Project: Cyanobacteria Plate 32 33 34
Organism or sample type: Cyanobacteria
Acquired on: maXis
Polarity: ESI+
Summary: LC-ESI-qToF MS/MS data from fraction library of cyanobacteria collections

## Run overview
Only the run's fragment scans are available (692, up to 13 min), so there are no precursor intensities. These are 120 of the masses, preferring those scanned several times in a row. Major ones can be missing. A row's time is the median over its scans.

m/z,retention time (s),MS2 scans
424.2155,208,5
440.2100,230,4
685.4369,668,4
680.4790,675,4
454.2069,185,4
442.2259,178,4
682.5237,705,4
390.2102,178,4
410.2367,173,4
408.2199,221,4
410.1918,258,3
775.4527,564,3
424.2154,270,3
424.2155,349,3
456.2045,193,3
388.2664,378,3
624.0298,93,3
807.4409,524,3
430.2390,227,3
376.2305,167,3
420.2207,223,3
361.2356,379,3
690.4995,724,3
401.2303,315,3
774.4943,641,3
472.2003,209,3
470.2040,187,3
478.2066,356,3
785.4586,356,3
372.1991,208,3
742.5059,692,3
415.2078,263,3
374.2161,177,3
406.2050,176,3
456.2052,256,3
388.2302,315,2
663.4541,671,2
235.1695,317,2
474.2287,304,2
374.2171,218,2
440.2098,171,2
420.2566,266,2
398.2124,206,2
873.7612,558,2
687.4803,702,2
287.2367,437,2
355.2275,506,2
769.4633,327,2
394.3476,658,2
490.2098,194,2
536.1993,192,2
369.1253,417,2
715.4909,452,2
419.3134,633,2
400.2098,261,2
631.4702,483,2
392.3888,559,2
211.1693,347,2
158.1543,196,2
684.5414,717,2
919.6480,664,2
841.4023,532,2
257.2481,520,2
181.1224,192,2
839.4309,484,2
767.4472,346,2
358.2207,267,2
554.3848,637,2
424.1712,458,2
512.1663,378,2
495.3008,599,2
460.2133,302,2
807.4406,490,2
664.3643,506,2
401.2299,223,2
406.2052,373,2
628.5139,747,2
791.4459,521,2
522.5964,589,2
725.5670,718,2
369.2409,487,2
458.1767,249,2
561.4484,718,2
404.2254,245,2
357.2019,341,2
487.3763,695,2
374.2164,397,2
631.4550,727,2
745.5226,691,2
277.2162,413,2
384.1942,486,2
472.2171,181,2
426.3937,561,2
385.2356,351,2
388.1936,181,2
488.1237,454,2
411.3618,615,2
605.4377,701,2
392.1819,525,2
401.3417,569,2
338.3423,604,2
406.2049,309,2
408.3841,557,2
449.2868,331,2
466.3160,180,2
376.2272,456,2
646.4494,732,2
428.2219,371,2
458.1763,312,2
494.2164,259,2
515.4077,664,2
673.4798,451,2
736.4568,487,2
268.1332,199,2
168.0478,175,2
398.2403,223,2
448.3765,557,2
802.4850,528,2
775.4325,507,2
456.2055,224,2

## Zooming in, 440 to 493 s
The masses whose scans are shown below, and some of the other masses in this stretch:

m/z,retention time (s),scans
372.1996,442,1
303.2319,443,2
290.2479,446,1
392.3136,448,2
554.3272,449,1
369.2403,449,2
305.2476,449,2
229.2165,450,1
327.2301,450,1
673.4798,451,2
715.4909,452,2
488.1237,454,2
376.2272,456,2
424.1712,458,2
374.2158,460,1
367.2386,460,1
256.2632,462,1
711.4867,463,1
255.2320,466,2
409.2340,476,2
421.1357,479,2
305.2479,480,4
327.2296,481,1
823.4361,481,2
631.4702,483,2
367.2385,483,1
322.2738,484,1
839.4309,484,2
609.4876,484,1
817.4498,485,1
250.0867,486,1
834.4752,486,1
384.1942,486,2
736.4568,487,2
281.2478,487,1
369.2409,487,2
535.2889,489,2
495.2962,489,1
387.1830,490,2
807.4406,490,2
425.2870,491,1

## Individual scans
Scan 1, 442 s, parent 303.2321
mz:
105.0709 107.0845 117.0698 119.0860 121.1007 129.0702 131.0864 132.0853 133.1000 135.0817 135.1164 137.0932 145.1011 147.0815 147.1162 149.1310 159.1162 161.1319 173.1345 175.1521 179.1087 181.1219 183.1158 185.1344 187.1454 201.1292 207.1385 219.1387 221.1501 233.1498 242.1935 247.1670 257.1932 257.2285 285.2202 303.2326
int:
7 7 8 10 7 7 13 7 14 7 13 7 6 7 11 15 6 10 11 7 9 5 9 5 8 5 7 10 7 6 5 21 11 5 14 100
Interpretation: Composition C20H31O2+; not identified further.

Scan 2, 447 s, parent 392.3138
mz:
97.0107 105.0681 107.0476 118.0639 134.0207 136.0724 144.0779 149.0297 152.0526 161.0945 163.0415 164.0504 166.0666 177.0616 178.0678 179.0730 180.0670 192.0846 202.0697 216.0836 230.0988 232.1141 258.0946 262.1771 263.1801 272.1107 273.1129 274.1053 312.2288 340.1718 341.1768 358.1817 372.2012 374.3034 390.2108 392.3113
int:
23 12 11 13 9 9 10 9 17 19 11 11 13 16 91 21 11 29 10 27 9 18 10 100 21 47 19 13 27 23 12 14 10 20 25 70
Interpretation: Neutral losses: H2O to 374.3034.

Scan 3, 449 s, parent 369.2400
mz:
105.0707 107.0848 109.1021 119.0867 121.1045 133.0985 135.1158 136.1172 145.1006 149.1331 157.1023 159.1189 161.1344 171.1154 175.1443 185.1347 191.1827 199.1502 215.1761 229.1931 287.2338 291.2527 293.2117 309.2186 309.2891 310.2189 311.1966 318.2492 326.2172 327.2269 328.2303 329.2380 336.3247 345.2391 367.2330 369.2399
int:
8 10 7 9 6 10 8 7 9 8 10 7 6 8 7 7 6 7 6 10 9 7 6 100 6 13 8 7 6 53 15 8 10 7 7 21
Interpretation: Likely formula C22H34O3 ([M+Na]+, ion C22H34NaO3+). Class: Prenol lipids.
Peak formulas, by exact mass: 311.1966 C19H28NaO2+ loss of C3H6O; 309.2186 C20H30NaO+ loss of C2H4O2; 293.2117 C18H29O3+ loss of C4H5Na; 287.2338 C18H32NaO+ loss of C4H2O2; 149.1331 C11H17+; 145.1006 C11H13+; 135.1158 C10H15+; 109.1021 C8H13+; 107.0848 C8H11+; 105.0707 C8H9+

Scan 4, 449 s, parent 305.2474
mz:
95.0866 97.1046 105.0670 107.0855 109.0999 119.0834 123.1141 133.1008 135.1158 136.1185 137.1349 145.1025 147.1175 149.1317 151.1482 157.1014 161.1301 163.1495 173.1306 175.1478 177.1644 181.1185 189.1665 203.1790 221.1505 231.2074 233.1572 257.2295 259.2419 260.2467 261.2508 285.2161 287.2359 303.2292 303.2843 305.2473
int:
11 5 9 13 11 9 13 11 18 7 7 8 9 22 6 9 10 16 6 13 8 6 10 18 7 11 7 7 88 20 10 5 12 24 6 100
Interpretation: Likely formula C20H32O2 ([M+H]+, ion C20H33O2+). Class: Prenol lipids.
Peak formulas, by exact mass: 305.2473 C20H33O2+ precursor; 287.2359 C20H31O+ loss of H2O; 259.2419 C19H31+ loss of CH2O2; 203.1790 C15H23+; 177.1644 C13H21+; 175.1478 C13H19+; 157.1014 C12H13+; 151.1482 C11H19+; 149.1317 C11H17+; 147.1175 C11H15+; 135.1158 C10H15+; 133.1008 C10H13+; 107.0855 C8H11+
Chance of each structure for C20H32O2 [M+H]+: 8(14)-Abietenic acid, CC(C)C1C=C2CCC3C(C)(C(=O)O)CCCC3(C)C2CC1, p=0.08; Dihydroisopimaric acid, CCC1(C)CCC2C(=CCC3C(C)(C(=O)O)CCCC23C)C1, p=0.05; none of these, p=0.87

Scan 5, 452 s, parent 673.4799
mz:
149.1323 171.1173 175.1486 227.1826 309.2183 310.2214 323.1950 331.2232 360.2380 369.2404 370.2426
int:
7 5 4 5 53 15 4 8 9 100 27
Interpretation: Fragments with one fitting formula: 171.1173 C13H15+, 149.1323 C11H17+. Candidate ion formulas, none certain: C39H65N2O7+ 0.13.

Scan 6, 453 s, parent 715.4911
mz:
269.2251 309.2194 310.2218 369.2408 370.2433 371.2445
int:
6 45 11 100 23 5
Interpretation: Comes out with scan 3, and together they fit one molecule, C22H34O3, as [M+Na]+ there and [2M+Na]+ here. So this ion is probably C44H68NaO6+.

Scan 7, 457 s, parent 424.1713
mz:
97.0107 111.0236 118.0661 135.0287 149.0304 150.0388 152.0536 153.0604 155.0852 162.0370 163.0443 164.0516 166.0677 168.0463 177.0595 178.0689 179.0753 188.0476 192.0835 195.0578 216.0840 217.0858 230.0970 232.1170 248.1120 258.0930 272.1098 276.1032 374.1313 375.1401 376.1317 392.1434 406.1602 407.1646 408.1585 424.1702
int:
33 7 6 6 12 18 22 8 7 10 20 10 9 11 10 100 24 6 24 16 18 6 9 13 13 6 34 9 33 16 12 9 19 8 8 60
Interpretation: Neutral losses: H2O to 406.1602. Fragments with one fitting formula: 155.0852 C12H11+, 118.0661 C8H8N+.

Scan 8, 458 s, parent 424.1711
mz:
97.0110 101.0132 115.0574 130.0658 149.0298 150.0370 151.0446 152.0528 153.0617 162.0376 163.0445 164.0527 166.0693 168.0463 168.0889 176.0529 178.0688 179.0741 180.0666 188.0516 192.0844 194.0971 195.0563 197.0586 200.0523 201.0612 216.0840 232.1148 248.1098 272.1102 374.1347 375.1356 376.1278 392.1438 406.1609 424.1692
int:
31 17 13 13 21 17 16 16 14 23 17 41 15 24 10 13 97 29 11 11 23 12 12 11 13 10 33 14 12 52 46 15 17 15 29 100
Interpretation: Neutral losses: H2O to 406.1609, CH4O to 392.1438. Fragments with one fitting formula: 130.0658 C9H8N+.

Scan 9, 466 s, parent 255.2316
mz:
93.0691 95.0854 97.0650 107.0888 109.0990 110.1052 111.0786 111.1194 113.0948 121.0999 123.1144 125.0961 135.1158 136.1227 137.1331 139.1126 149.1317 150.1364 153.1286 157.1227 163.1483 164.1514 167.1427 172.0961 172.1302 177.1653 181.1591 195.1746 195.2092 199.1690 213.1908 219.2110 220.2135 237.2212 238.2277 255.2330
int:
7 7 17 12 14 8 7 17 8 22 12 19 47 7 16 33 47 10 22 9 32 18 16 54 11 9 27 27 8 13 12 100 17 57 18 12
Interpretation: Composition C16H31O2+; not identified further.
Peak formulas, by exact mass: 255.2330 C16H31O2+ precursor; 237.2212 C16H29O+ loss of H2O; 219.2110 C16H27+ loss of 2 H2O; 199.1690 C12H23O2+ loss of C4H8; 195.1746 C13H23O+ loss of C3H8O; 181.1591 C12H21O+ loss of C4H10O; 167.1427 C11H19O+ loss of C5H12O; 157.1227 C9H17O2+ loss of C7H14; 139.1126 C9H15O+; 137.1331 C10H17+; 135.1158 C10H15+; 125.0961 C8H13O+; 97.0650 C6H9O+; 95.0854 C7H11+; 93.0691 C7H9+

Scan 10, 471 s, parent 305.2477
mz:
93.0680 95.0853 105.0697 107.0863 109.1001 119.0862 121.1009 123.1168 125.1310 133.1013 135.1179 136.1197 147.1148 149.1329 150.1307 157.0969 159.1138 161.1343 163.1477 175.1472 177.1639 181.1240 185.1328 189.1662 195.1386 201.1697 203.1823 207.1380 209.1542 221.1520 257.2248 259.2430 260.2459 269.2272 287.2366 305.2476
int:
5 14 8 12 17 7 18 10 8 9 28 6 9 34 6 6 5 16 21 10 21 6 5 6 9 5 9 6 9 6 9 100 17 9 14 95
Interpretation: Likely formula C20H32O2 ([M+H]+, ion C20H33O2+).
Peak formulas, by exact mass: 305.2476 C20H33O2+ precursor; 287.2366 C20H31O+ loss of H2O; 269.2272 C20H29+ loss of 2 H2O; 259.2430 C19H31+ loss of CH2O2; 257.2248 C19H29+ loss of CH4O2; 221.1520 C14H21O2+ loss of C6H12; 209.1542 C13H21O2+ loss of C7H12; 207.1380 C13H19O2+ loss of C7H14; 195.1386 C12H19O2+; 177.1639 C13H21+; 175.1472 C13H19+; 163.1477 C12H19+; 149.1329 C11H17+; 133.1013 C10H13+; 123.1168 C9H15+; 121.1009 C9H13+; 119.0862 C9H11+; 109.1001 C8H13+; 107.0863 C8H11+; 105.0697 C8H9+; 95.0853 C7H11+
Chance of each structure for C20H32O2 [M+H]+: 8-Abietenic acid, CC(C)C1CCC2=C(CCC3C(C)(C(=O)O)CCCC23C)C1, p=0.15; Copalic acid, C=C1CCC2C(C)(C)CCCC2(C)C1CCC(C)=CC(=O)O, p=0.10; Dihydroisopimaric acid, CCC1(C)CCC2C(=CCC3C(C)(C(=O)O)CCCC23C)C1, p=0.04; none of these, p=0.71

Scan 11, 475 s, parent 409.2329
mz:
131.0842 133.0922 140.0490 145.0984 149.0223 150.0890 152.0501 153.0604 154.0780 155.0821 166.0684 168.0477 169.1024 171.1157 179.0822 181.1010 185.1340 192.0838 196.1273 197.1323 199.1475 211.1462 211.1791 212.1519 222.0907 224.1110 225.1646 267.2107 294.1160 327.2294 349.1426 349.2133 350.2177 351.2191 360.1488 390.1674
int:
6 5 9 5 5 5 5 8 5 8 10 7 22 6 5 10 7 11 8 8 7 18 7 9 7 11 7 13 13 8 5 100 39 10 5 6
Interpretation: Ion formula probably C24H34NaO4+. This scan alone may not settle the call.
Peak formulas, by exact mass: 349.2133 C22H30NaO2+ loss of C2H4O2; 267.2107 C20H27+; 225.1646 C17H21+; 199.1475 C15H19+; 197.1323 C15H17+; 181.1010 C14H13+; 171.1157 C13H15+; 149.0223 C8H5O3+

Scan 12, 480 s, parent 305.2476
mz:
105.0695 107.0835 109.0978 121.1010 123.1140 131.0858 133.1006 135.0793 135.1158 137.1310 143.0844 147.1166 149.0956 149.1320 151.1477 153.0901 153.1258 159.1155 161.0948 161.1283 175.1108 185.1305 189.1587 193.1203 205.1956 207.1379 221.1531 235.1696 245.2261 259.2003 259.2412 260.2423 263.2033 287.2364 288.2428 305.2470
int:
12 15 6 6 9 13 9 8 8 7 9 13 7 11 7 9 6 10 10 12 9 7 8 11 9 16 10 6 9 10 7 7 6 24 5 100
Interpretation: Composition C20H33O2+; not identified further.
Peak formulas, by exact mass: 305.2470 C20H33O2+ precursor; 288.2428 C20H32O+•; 287.2364 C20H31O+ loss of H2O; 259.2412 C19H31+ loss of CH2O2; 245.2261 C18H29+ loss of C2H4O2; 235.1696 C15H23O2+ loss of C5H10; 221.1531 C14H21O2+ loss of C6H12; 207.1379 C13H19O2+ loss of C7H14; 205.1956 C15H25+; 175.1108 C12H15O+; 153.0901 C9H13O2+; 151.1477 C11H19+; 149.1320 C11H17+; 149.0956 C10H13O+; 147.1166 C11H15+; 143.0844 C11H11+; 135.1158 C10H15+; 135.0793 C9H11O+; 133.1006 C10H13+; 131.0858 C10H11+; 121.1010 C9H13+; 105.0695 C8H9+

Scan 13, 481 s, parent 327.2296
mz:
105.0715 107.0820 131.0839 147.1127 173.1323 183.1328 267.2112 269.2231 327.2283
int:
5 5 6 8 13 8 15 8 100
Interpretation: Appears at about the same time as scan 10, and together they fit one molecule, C20H32O2, as [M+H]+ there and [M+Na]+ here. That would make the ion C20H32NaO2+.
Peak formulas, by exact mass: 327.2283 C20H32NaO2+ precursor; 267.2112 C20H27+; 173.1323 C13H17+
Chance of each structure for C20H32O2 [M+Na]+: CC(=O)OC1CCC2C(CCC3C2CCC2(C)CCCC32)C1, p=0.16; CC(=O)OC1CC2CCCCC2(C)C2CCC3CCCC3C12, p=0.05; CC(=O)C1CCC2C3CCC4CC(O)CCC4C3CCC12C, p=0.04; CC(=O)OC1CCC2C3CCC4CCCCC4C3CCC12C, p=0.04; none of these, p=0.71

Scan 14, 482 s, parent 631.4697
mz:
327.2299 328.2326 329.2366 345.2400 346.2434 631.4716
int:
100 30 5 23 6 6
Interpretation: Appears at about the same time as scan 10, and together they fit one molecule, C20H32O2, as [M+H]+ there and [2M+Na]+ here. The ion is then C40H64NaO4+.

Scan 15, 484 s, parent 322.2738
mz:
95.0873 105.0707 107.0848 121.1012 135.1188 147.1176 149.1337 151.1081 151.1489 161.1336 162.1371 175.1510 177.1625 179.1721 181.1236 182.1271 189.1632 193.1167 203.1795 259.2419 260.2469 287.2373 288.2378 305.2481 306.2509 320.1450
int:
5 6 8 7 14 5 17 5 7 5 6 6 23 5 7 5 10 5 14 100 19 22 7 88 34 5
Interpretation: This mass peaks at the same time as that of scan 10, and together they fit one molecule, C20H32O2, as [M+H]+ there and [M+NH4]+ here. So this ion is probably C20H36NO2+.
Peak formulas, by exact mass: 305.2481 C20H33O2+ loss of NH3; 287.2373 C20H31O+ loss of H2O + NH3; 259.2419 C19H31+ loss of CH5NO2; 203.1795 C15H23+; 189.1632 C14H21+; 177.1625 C13H21+; 151.1489 C11H19+; 147.1176 C11H15+; 121.1012 C9H13+; 107.0848 C8H11+; 105.0707 C8H9+

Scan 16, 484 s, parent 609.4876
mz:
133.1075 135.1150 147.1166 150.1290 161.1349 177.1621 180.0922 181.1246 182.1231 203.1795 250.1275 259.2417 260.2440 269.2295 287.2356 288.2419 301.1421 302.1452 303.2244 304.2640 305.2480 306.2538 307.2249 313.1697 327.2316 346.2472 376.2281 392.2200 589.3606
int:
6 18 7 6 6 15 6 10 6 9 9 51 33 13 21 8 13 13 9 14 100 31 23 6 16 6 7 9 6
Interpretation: This mass peaks at the same time as that of scan 10, and the two masses fit one molecule, C20H32O2, as [M+H]+ there and [2M+H]+ here. The ion is then C40H65O4+.
Peak formulas, by exact mass: 327.2316 C22H31O2+; 307.2249 C19H31O3+; 305.2480 C20H33O2+; 301.1421 C18H21O4+; 287.2356 C20H31O+; 259.2417 C19H31+; 203.1795 C15H23+; 147.1166 C11H15+

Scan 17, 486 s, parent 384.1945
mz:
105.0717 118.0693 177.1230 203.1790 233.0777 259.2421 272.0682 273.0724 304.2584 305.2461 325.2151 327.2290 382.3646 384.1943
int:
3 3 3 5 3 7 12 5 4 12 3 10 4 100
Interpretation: Ion formula probably C24H27NNaO2+. This scan alone may not settle the call.

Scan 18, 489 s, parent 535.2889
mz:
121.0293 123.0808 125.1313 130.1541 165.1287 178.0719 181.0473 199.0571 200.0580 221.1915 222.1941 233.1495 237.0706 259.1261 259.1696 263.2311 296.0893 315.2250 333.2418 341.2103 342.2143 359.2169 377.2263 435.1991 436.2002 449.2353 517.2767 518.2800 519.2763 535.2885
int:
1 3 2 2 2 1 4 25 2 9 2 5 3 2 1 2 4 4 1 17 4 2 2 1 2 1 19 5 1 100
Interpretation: Likely formula C27H44O9 ([M+Na]+, ion C27H44NaO9+).
Peak formulas, by exact mass: 535.2885 C27H44NaO9+ precursor; 517.2767 C27H42NaO8+ loss of H2O; 435.1991 C21H32NaO8+; 359.2169 C20H32NaO4+; 341.2103 C20H30NaO3+; 296.0893 C14H16O7+•; 259.1696 C17H23O2+; 233.1495 C13H22NaO2+; 199.0571 C7H12NaO5+; 181.0473 C7H10NaO4+; 123.0808 C8H11O+; 121.0293 C7H5O2+

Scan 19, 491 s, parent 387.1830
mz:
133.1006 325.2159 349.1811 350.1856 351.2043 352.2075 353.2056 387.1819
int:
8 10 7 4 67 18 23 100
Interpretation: Neutral losses: HCl to 351.2043. Fragments with one fitting formula: 133.1006 C10H13+.

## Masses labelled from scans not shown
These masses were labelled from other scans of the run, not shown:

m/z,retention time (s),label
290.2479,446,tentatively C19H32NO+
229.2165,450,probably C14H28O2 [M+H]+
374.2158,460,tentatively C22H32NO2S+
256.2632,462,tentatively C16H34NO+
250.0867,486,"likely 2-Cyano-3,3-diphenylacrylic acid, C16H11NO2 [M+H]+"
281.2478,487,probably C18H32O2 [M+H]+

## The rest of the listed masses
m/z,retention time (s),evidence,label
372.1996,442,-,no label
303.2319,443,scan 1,probably C20H31O2+
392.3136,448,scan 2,no label
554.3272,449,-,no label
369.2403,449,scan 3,probably C22H34O3 [M+Na]+
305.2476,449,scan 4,probably C20H32O2 [M+H]+
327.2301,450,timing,probably [M+Na]+ of the molecule that gives 305.2476 (C20H32O2)
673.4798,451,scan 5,no label
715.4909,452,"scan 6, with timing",probably [2M+Na]+ of the molecule that gives 369.2403 (C22H34O3)
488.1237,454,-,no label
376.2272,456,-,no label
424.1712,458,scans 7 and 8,no label
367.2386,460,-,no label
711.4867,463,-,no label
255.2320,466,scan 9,C16H31O2+
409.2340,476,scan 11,tentatively C24H34NaO4+
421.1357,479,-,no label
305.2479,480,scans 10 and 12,probably C20H32O2 [M+H]+
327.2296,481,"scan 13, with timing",probably [M+Na]+ of the molecule that gives 305.2479 (C20H32O2)
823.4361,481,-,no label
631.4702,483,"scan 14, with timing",probably [2M+Na]+ of the molecule that gives 305.2479 (C20H32O2)
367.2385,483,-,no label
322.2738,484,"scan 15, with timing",probably [M+NH4]+ of the molecule that gives 305.2479 (C20H32O2)
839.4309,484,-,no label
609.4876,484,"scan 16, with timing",probably [2M+H]+ of the molecule that gives 305.2479 (C20H32O2)
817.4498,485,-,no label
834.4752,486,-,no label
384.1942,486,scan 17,tentatively C24H27NNaO2+
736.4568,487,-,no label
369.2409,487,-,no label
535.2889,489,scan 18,probably C27H44O9 [M+Na]+
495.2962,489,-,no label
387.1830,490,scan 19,no label
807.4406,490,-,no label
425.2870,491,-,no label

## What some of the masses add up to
- At 449 s, 2 masses probably come from one molecule, C22H34O3: 369.2403 [M+Na]+ and 715.4909 [2M+Na]+.
- At 449 s, 2 masses probably come from one molecule, C20H32O2: 305.2476 [M+H]+ and 327.2301 [M+Na]+.
- At 480 s, 5 masses probably come from one molecule, C20H32O2: 305.2479 [M+H]+, 327.2296 [M+Na]+, 322.2738 [M+NH4]+, 609.4876 [2M+H]+ and 631.4702 [2M+Na]+.